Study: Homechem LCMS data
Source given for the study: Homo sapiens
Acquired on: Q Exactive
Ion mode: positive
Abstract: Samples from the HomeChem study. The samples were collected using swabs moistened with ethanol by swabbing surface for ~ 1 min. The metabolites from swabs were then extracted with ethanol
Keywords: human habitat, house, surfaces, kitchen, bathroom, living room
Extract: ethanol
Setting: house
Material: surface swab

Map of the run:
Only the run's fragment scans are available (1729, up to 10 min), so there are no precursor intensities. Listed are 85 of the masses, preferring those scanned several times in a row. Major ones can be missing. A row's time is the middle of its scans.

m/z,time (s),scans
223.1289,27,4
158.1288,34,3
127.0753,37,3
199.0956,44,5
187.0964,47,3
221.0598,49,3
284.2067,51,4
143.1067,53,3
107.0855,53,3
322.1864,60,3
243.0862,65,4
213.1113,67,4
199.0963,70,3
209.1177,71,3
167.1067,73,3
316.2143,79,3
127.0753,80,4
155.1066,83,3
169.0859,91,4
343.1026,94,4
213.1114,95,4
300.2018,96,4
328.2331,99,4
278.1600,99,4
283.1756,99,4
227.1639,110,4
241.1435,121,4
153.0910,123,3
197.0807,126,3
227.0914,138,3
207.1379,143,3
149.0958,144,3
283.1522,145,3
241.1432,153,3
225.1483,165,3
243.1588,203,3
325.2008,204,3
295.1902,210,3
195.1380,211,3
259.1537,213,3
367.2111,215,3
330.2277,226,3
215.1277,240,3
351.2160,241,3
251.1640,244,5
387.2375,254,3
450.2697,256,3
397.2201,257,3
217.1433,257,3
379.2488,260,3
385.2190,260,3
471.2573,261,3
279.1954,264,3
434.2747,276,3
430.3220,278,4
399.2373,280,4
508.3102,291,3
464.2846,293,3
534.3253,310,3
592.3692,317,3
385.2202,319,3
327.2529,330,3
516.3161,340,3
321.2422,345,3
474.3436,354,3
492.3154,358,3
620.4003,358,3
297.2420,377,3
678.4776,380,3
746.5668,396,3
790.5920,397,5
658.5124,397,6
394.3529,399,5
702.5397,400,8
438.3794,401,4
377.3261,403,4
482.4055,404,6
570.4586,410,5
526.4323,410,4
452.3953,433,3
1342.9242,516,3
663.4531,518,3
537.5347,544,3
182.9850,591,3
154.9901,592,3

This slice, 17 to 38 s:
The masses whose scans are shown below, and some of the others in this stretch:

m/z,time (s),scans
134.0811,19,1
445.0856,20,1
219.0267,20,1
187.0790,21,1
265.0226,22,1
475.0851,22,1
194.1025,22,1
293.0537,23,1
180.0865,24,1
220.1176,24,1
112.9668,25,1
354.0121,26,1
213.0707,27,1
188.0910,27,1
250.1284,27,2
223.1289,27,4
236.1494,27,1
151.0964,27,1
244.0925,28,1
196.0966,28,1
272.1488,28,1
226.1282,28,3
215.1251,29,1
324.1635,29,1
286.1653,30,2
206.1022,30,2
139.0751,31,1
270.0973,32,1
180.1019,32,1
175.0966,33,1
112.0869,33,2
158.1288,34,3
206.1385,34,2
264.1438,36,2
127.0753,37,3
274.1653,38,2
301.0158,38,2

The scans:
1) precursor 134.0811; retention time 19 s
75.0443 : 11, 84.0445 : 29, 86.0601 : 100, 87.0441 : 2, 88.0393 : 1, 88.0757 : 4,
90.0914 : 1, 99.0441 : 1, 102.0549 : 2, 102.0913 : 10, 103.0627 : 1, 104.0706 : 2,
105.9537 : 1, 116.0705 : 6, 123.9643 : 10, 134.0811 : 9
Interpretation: C5H12NO3+; most likely C5H11NO3 as [M+H]+. No structure assigned.
Peaks: 134.0811 C5H12NO3+ precursor | 116.0705 C5H10NO2+ loss of H2O | 88.0757 C4H10NO+ loss of CH2O2 | 86.0601 C4H8NO+ loss of CH4O2 | 84.0445 C4H6NO+ | 75.0443 C3H7O2+ loss of C2H5NO

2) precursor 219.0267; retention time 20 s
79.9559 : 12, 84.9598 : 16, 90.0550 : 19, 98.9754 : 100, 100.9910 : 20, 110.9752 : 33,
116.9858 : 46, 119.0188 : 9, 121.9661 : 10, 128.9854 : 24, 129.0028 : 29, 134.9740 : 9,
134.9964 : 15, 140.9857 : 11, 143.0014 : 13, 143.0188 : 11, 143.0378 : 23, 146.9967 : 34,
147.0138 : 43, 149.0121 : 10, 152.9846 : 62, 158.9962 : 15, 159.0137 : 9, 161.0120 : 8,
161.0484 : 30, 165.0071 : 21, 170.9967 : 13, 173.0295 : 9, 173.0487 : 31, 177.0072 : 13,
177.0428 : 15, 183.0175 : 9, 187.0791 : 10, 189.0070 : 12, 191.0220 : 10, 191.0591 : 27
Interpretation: By mass alone: 90.0550 C3H8NO2+.

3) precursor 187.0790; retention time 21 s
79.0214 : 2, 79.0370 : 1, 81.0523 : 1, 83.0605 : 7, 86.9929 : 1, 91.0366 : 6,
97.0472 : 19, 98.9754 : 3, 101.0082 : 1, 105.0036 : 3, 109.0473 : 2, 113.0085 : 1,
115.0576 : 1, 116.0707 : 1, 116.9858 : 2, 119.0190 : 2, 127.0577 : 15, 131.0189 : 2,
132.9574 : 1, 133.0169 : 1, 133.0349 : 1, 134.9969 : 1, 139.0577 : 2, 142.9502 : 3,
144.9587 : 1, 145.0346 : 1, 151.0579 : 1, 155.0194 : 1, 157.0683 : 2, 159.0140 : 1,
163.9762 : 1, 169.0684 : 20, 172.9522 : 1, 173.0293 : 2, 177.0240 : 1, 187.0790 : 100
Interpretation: Neutral losses: H2O to 169.0684, C2H4O2 to 127.0577.

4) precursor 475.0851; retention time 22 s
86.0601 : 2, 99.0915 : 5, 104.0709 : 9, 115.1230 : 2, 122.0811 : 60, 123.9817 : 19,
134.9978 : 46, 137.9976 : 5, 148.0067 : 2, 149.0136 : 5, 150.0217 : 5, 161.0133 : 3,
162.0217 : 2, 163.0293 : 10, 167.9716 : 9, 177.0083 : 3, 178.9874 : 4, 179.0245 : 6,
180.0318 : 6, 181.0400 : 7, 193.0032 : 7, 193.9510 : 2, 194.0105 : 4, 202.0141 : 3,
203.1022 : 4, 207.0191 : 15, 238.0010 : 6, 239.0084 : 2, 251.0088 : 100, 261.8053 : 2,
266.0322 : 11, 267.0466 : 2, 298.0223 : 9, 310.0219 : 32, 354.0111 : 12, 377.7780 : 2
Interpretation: By mass alone: 122.0811 C4H12NO3+, 104.0709 C4H10NO2+.

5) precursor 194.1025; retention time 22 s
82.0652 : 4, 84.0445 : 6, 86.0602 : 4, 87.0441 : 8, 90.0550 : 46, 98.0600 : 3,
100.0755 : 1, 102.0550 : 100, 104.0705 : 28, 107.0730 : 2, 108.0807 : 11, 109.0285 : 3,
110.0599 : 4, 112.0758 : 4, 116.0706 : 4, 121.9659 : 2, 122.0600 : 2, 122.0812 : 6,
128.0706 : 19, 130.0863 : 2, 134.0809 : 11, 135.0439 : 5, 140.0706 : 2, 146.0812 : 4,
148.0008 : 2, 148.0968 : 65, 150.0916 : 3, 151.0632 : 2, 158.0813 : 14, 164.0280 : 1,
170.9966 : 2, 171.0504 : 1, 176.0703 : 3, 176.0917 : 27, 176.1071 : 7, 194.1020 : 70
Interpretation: C7H16NO5+; most likely C7H15NO5 as [M+H]+. No structure assigned. Class: Carboxylic acids and derivatives.
Peaks: 194.1020 C7H16NO5+ precursor | 176.0917 C7H14NO4+ loss of H2O | 158.0813 C7H12NO3+ loss of 2 H2O | 148.0968 C6H14NO3+ loss of CH2O2 | 134.0809 C5H12NO3+ loss of C2H4O2 | 128.0706 C6H10NO2+ | 122.0812 C4H12NO3+ loss of C3H4O2 | 116.0706 C5H10NO2+ loss of C2H6O3 | 112.0758 C6H10NO+ | 104.0705 C4H10NO2+ loss of C3H6O3 | 102.0550 C4H8NO2+ loss of C3H8O3 | 90.0550 C3H8NO2+ loss of C4H8O3 | 87.0441 C4H7O2+ loss of C3H9NO3 | 84.0445 C4H6NO+ | 82.0652 C5H8N+

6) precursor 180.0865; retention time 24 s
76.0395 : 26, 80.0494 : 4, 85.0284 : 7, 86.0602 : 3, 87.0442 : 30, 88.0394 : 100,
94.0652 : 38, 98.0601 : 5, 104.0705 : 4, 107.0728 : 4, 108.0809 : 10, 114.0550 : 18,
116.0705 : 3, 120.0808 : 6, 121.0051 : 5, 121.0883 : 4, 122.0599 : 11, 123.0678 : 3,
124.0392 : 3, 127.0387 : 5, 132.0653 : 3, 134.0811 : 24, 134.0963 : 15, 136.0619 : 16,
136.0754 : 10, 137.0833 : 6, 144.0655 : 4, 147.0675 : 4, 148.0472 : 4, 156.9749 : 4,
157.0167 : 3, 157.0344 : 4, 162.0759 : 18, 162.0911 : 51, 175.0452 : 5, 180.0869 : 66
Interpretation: C6H14NO5+; most likely C6H13NO5 as [M+H]+. No structure assigned.
Peaks: 180.0869 C6H14NO5+ precursor | 162.0759 C6H12NO4+ loss of H2O | 134.0811 C5H12NO3+ loss of CH2O2 | 127.0387 C6H7O3+ loss of 2 H2O + NH3 | 114.0550 C5H8NO2+ | 104.0705 C4H10NO2+ loss of C2H4O3 | 98.0601 C5H8NO+ | 88.0394 C3H6NO2+ loss of C3H8O3 | 87.0442 C4H7O2+ loss of C2H7NO3 | 85.0284 C4H5O2+ | 76.0395 C2H6NO2+ loss of C4H8O3
Chance of each structure for C6H13NO5 [M+H]+: Tricine, O=C(O)CNC(CO)(CO)CO, p=24% | 2-(2,3,4-trihydroxybutylamino)acetic acid, O=C(O)CNCC(O)C(O)CO, p=12% | none of these, p=64%

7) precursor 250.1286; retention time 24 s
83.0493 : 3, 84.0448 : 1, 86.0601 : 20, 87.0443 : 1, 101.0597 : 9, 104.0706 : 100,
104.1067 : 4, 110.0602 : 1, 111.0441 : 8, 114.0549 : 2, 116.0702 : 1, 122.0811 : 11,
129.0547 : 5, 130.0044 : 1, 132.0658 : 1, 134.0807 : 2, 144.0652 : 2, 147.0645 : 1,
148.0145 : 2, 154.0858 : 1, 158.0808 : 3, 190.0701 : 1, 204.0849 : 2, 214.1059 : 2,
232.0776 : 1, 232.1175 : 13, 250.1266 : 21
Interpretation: C10H20NO6+; most likely C10H19NO6 as [M+H]+. No structure assigned.
Peaks: 250.1266 C10H20NO6+ precursor | 232.1175 C10H18NO5+ loss of H2O | 129.0547 C6H9O3+ loss of C4H11NO3 | 122.0811 C4H12NO3+ loss of C6H8O3 | 111.0441 C6H7O2+ | 104.0706 C4H10NO2+ loss of C6H10O4 | 101.0597 C5H9O2+ loss of C5H11NO4 | 86.0601 C4H8NO+ loss of C6H12O5

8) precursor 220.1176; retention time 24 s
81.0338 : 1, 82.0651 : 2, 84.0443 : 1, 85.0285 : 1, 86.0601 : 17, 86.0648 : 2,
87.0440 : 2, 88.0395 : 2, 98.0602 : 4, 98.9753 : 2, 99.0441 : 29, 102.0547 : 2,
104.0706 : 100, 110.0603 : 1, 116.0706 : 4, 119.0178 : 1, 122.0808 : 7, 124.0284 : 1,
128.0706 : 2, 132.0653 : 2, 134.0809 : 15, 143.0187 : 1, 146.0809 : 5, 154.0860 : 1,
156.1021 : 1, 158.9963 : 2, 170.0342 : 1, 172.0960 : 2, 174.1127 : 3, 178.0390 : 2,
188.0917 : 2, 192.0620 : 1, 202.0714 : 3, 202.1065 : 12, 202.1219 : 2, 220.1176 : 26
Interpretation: C9H18NO5+; most likely C9H17NO5 as [M+H]+. No structure assigned.
Peaks: 220.1176 C9H18NO5+ precursor | 202.1065 C9H16NO4+ loss of H2O | 146.0809 C6H12NO3+ loss of C3H6O2 | 134.0809 C5H12NO3+ loss of C4H6O2 | 122.0808 C4H12NO3+ loss of C5H6O2 | 104.0706 C4H10NO2+ loss of C5H8O3 | 99.0441 C5H7O2+ loss of C4H11NO3 | 86.0601 C4H8NO+ loss of C5H10O4
Chance of each structure for C9H17NO5 [M+H]+: CC(=CCNC(CO)(CO)CO)C(=O)O, p=15% | CC(=O)CCC(=O)NC(CO)(CO)CO, p=13% | none of these, p=72%

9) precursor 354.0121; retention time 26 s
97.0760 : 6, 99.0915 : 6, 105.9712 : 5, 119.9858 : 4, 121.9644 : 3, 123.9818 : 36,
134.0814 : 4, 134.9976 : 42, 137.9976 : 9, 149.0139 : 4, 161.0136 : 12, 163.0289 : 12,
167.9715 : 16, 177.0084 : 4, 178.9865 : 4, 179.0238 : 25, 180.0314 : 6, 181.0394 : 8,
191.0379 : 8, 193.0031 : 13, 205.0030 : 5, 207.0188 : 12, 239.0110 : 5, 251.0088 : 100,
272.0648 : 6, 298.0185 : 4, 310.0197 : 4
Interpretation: Probably not a sample metabolite as such: iron adduct ion, FeC9H16NO10+.

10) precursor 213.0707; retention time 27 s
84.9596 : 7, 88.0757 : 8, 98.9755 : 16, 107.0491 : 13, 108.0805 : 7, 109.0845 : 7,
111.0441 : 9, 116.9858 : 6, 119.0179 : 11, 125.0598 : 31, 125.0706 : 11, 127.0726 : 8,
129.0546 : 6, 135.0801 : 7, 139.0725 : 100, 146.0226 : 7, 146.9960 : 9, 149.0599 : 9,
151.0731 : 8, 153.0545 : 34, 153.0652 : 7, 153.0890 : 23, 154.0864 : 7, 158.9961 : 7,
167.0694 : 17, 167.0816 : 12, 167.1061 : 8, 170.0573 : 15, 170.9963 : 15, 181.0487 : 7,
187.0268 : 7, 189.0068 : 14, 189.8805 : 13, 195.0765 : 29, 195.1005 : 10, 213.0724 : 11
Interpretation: Best ion formula, uncertain: C17H9+. Possibly formed in the source. Much of the strong signal is not assigned to this ion.

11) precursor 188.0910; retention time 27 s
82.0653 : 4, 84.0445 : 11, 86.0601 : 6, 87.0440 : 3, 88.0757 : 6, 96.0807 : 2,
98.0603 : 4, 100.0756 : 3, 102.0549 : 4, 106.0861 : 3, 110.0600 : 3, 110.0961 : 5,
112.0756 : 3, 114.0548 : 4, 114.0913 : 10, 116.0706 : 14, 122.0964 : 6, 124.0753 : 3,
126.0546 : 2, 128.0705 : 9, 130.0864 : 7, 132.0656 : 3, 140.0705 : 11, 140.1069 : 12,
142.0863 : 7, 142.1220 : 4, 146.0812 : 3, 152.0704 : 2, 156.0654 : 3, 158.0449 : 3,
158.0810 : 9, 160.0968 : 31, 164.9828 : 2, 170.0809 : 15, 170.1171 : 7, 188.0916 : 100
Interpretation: Best ion formula, uncertain: C8H14NO4+.
Peaks: 188.0916 C8H14NO4+ precursor | 170.0809 C8H12NO3+ loss of H2O | 160.0968 C7H14NO3+ loss of CO | 158.0810 C7H12NO3+ loss of CH2O | 158.0449 C6H8NO4+ loss of C2H6 | 156.0654 C7H10NO3+ loss of CH4O | 152.0704 C8H10NO2+ loss of 2 H2O | 146.0812 C6H12NO3+ loss of C2H2O | 142.0863 C7H12NO2+ loss of CH2O2 | 140.0705 C7H10NO2+ loss of CH4O2 | 132.0656 C5H10NO3+ loss of C3H4O | 130.0864 C6H12NO2+ loss of C2H2O2 | 128.0705 C6H10NO2+ loss of C2H4O2 | 126.0546 C6H8NO2+ loss of C2H6O2 | 124.0753 C7H10NO+ loss of CH2O2 + H2O | 116.0706 C5H10NO2+ loss of C3H4O2 | 114.0913 C6H12NO+ loss of C2H2O3 | 114.0548 C5H8NO2+ loss of C3H6O2 | 112.0756 C6H10NO+ loss of C2H4O3 | 110.0961 C7H12N+ loss of CH2O4 | 110.0600 C6H8NO+ loss of C2H6O3 | 106.0861 C4H12NO2+ loss of C4H2O2 | 102.0549 C4H8NO2+ loss of C4H6O2 | 100.0756 C5H10NO+ loss of C3H4O3 | 98.0603 C5H8NO+ loss of C3H6O3 | 96.0807 C6H10N+ loss of C2H4O4 | 88.0757 C4H10NO+ loss of C4H4O3 | 87.0440 C4H7O2+ loss of C4H7NO2 | 86.0601 C4H8NO+ loss of C4H6O3 | 84.0445 C4H6NO+ loss of C4H8O3 | 82.0653 C5H8N+ loss of C3H6O4

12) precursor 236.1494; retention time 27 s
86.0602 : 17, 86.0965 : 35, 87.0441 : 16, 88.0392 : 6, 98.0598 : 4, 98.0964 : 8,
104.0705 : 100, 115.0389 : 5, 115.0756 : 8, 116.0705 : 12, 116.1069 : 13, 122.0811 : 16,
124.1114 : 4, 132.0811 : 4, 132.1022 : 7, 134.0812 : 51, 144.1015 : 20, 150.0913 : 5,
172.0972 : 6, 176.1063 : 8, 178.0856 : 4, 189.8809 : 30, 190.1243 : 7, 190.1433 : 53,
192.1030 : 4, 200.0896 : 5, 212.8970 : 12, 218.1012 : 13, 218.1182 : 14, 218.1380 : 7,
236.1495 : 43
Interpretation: C10H22NO5+; most likely C10H21NO5 as [M+H]+. No structure assigned. Class: Carboxylic acids and derivatives.
Peaks: 236.1495 C10H22NO5+ precursor | 218.1380 C10H20NO4+ loss of H2O | 190.1433 C9H20NO3+ loss of CH2O2 | 172.0972 C8H14NO3+ | 150.0913 C9H12NO+ | 144.1015 C7H14NO2+ loss of C3H8O3 | 134.0812 C5H12NO3+ loss of C5H10O2 | 132.1022 C6H14NO2+ loss of C4H8O3 | 132.0811 C9H10N+ | 122.0811 C4H12NO3+ loss of C6H10O2 | 116.1069 C6H14NO+ loss of C4H8O4 | 116.0705 C5H10NO2+ loss of C5H12O3 | 115.0756 C6H11O2+ loss of C4H11NO3 | 115.0389 C5H7O3+ | 104.0705 C4H10NO2+ loss of C6H12O3 | 98.0964 C6H12N+ loss of C4H10O5 | 98.0598 C5H8NO+ | 88.0392 C3H6NO2+ loss of C7H16O3 | 87.0441 C4H7O2+ loss of C6H15NO3 | 86.0965 C5H12N+ loss of C5H10O5 | 86.0602 C4H8NO+ loss of C6H14O4
Chance of each structure for C10H21NO5 [M+H]+: CC(C)CC(NCC(O)C(O)CO)C(=O)O, p=19% | CCC(C)C(NCC(O)C(O)CO)C(=O)O, p=16% | none of these, p=65%

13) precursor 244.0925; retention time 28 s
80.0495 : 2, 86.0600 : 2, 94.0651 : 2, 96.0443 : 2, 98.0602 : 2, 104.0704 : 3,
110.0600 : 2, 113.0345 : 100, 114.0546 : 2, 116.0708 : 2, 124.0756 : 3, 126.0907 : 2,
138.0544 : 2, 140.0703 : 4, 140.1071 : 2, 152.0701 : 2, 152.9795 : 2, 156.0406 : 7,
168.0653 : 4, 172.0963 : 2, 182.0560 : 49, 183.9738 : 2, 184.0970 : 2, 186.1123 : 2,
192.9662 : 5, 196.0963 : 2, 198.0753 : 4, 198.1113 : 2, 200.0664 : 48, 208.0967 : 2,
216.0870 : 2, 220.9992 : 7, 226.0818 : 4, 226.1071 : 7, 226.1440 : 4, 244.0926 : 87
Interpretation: Best ion formula, uncertain: C9H14N3O5+. This scan alone may not settle the call.
Peaks: 244.0926 C9H14N3O5+ precursor | 200.0664 C7H10N3O4+ loss of C2H4O | 182.0560 C7H8N3O3+ loss of C2H6O2 | 168.0653 C8H10NO3+ loss of CH4N2O2 | 156.0406 C5H6N3O3+ loss of C4H8O2 | 140.0703 C7H10NO2+ loss of C2H4N2O3 | 113.0345 C4H5N2O2+ loss of C5H9NO3

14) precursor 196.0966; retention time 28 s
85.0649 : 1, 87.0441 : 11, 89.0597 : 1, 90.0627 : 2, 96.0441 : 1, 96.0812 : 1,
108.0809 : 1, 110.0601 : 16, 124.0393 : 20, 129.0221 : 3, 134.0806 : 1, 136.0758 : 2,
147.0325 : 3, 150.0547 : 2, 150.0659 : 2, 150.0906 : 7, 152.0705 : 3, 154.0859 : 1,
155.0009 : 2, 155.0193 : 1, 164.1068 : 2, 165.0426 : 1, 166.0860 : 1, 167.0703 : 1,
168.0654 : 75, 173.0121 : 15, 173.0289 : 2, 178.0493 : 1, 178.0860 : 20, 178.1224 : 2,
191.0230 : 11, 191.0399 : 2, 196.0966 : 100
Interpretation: The ion is C10H14NO3+.
Peaks: 196.0966 C10H14NO3+ precursor | 178.0860 C10H12NO2+ loss of H2O | 168.0654 C8H10NO3+ loss of C2H4 | 152.0705 C8H10NO2+ loss of C2H4O | 150.0906 C9H12NO+ loss of CH2O2 | 124.0393 C6H6NO2+ loss of C4H8O | 110.0601 C6H8NO+ loss of C4H6O2 | 87.0441 C4H7O2+ loss of C6H7NO

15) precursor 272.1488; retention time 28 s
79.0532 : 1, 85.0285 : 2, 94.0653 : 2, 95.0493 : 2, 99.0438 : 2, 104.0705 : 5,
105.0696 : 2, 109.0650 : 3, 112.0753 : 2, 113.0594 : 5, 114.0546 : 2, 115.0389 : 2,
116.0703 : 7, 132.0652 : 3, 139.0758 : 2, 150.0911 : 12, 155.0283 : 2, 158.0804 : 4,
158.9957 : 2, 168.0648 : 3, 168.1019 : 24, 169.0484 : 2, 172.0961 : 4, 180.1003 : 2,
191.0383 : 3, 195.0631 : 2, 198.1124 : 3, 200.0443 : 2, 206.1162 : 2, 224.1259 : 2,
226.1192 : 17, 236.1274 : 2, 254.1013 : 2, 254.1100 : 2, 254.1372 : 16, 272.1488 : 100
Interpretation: Best ion formula, uncertain: C13H22NO5+.
Peaks: 272.1488 C13H22NO5+ precursor | 236.1274 C13H18NO3+ loss of 2 H2O | 226.1192 C12H18O4+• | 198.1124 C10H16NO3+ loss of C3H6O2 | 172.0961 C8H14NO3+ loss of C5H8O2 | 168.1019 C9H14NO2+ loss of C4H8O3 | 168.0648 C8H10NO3+ loss of C5H12O2 | 158.0804 C7H12NO3+ loss of C6H10O2 | 150.0911 C9H12NO+ loss of C4H10O4 | 139.0758 C8H11O2+ loss of C5H11NO3 | 132.0652 C5H10NO3+ loss of C8H12O2 | 116.0703 C5H10NO2+ loss of C8H12O3 | 115.0389 C5H7O3+ loss of C8H15NO2 | 114.0546 C5H8NO2+ loss of C8H14O3 | 113.0594 C6H9O2+ loss of C7H13NO3 | 112.0753 C6H10NO+ loss of C7H12O4 | 109.0650 C7H9O+ loss of C6H13NO4 | 105.0696 C8H9+ loss of C5H13NO5 | 104.0705 C4H10NO2+ loss of C9H12O3 | 99.0438 C5H7O2+ loss of C8H15NO3 | 95.0493 C6H7O+ loss of C7H15NO4 | 94.0653 C6H8N+ loss of C7H14O5 | 85.0285 C4H5O2+ loss of C9H17NO3 | 79.0532 C6H7+ loss of C7H15NO5
Chance of each structure for C13H21NO5 [M+H]+: CC1(C)CC(=O)C(C=NC(CO)(CO)CO)=C(O)C1, p=31% | none of these, p=69%

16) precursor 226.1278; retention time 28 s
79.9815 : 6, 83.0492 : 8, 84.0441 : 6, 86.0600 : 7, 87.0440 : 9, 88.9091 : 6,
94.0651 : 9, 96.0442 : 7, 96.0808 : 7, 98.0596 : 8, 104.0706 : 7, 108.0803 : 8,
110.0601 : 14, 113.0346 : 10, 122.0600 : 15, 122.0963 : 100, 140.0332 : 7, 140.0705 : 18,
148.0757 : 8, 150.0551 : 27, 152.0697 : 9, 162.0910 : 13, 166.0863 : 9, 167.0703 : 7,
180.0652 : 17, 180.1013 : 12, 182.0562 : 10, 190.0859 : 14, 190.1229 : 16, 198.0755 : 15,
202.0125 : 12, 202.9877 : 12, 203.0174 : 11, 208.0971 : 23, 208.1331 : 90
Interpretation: By mass alone: 122.0963 C8H12N+, 122.0600 C7H8NO+, 110.0601 C6H8NO+, 104.0706 C4H10NO2+, 96.0808 C6H10N+, 94.0651 C6H8N+, 86.0600 C4H8NO+, 83.0492 C5H7O+.

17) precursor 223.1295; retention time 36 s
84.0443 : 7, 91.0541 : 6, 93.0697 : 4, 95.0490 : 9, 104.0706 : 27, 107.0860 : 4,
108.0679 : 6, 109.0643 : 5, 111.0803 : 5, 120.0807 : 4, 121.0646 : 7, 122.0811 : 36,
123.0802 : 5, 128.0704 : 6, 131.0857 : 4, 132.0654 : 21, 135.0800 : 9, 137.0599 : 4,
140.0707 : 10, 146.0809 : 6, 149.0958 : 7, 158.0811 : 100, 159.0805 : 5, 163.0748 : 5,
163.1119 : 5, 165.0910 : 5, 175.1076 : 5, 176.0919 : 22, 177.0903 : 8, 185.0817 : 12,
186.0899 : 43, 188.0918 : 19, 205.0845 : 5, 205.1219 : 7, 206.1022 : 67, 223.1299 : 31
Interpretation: C8H19N2O5+; most likely C8H18N2O5 as [M+H]+. No structure assigned.
Peaks: 223.1299 C8H19N2O5+ precursor | 206.1022 C8H16NO5+ loss of NH3 | 188.0918 C8H14NO4+ loss of H2O + NH3 | 176.0919 C7H14NO4+ loss of CH5NO | 175.1076 C7H15N2O3+ loss of CH4O2 | 158.0811 C7H12NO3+ | 146.0809 C6H12NO3+ loss of C2H7NO2 | 140.0707 C7H10NO2+ | 132.0654 C5H10NO3+ loss of C3H9NO2 | 128.0704 C6H10NO2+ | 122.0811 C4H12NO3+ loss of C4H7NO2 | 111.0803 C7H11O+ | 109.0643 C7H9O+ | 104.0706 C4H10NO2+ loss of C4H9NO3 | 95.0490 C6H7O+ | 93.0697 C7H9+ | 91.0541 C7H7+ | 84.0443 C4H6NO+

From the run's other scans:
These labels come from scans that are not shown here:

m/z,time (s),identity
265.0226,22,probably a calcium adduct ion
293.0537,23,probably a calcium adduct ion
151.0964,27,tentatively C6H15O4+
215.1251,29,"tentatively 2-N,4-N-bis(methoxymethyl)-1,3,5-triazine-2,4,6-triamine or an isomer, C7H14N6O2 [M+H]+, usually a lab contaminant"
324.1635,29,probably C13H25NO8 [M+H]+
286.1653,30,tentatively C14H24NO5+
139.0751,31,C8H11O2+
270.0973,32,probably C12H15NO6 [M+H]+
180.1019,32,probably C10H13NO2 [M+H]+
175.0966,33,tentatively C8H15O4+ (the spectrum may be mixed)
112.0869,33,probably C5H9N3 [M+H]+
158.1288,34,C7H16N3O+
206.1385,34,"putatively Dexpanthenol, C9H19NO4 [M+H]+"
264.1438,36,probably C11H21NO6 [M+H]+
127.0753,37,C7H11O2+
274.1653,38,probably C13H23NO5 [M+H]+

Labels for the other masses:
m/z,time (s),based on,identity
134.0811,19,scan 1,probably C5H11NO3 [M+H]+
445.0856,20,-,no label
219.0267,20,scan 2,no label
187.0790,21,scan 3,no label
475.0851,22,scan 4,no label
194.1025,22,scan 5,probably C7H15NO5 [M+H]+
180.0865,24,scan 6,probably C6H13NO5 [M+H]+
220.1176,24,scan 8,probably C9H17NO5 [M+H]+
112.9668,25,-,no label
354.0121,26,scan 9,probably an iron adduct ion
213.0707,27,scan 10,tentatively C17H9+ (the spectrum may be mixed)
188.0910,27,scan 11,tentatively C8H14NO4+
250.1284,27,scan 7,probably C10H19NO6 [M+H]+
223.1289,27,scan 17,probably C8H18N2O5 [M+H]+
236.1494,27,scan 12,probably C10H21NO5 [M+H]+
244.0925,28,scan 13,tentatively C9H14N3O5+
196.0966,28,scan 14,C10H14NO3+
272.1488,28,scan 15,tentatively C13H22NO5+
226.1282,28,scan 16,no label
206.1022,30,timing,probably [M+H-NH3]+ of the molecule that gives 223.1289 (C8H18N2O5)
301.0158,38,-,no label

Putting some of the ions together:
- At 27 s, 2 masses probably come from one molecule, C8H18N2O5: 223.1289 [M+H]+ and 206.1022 [M+H-NH3]+.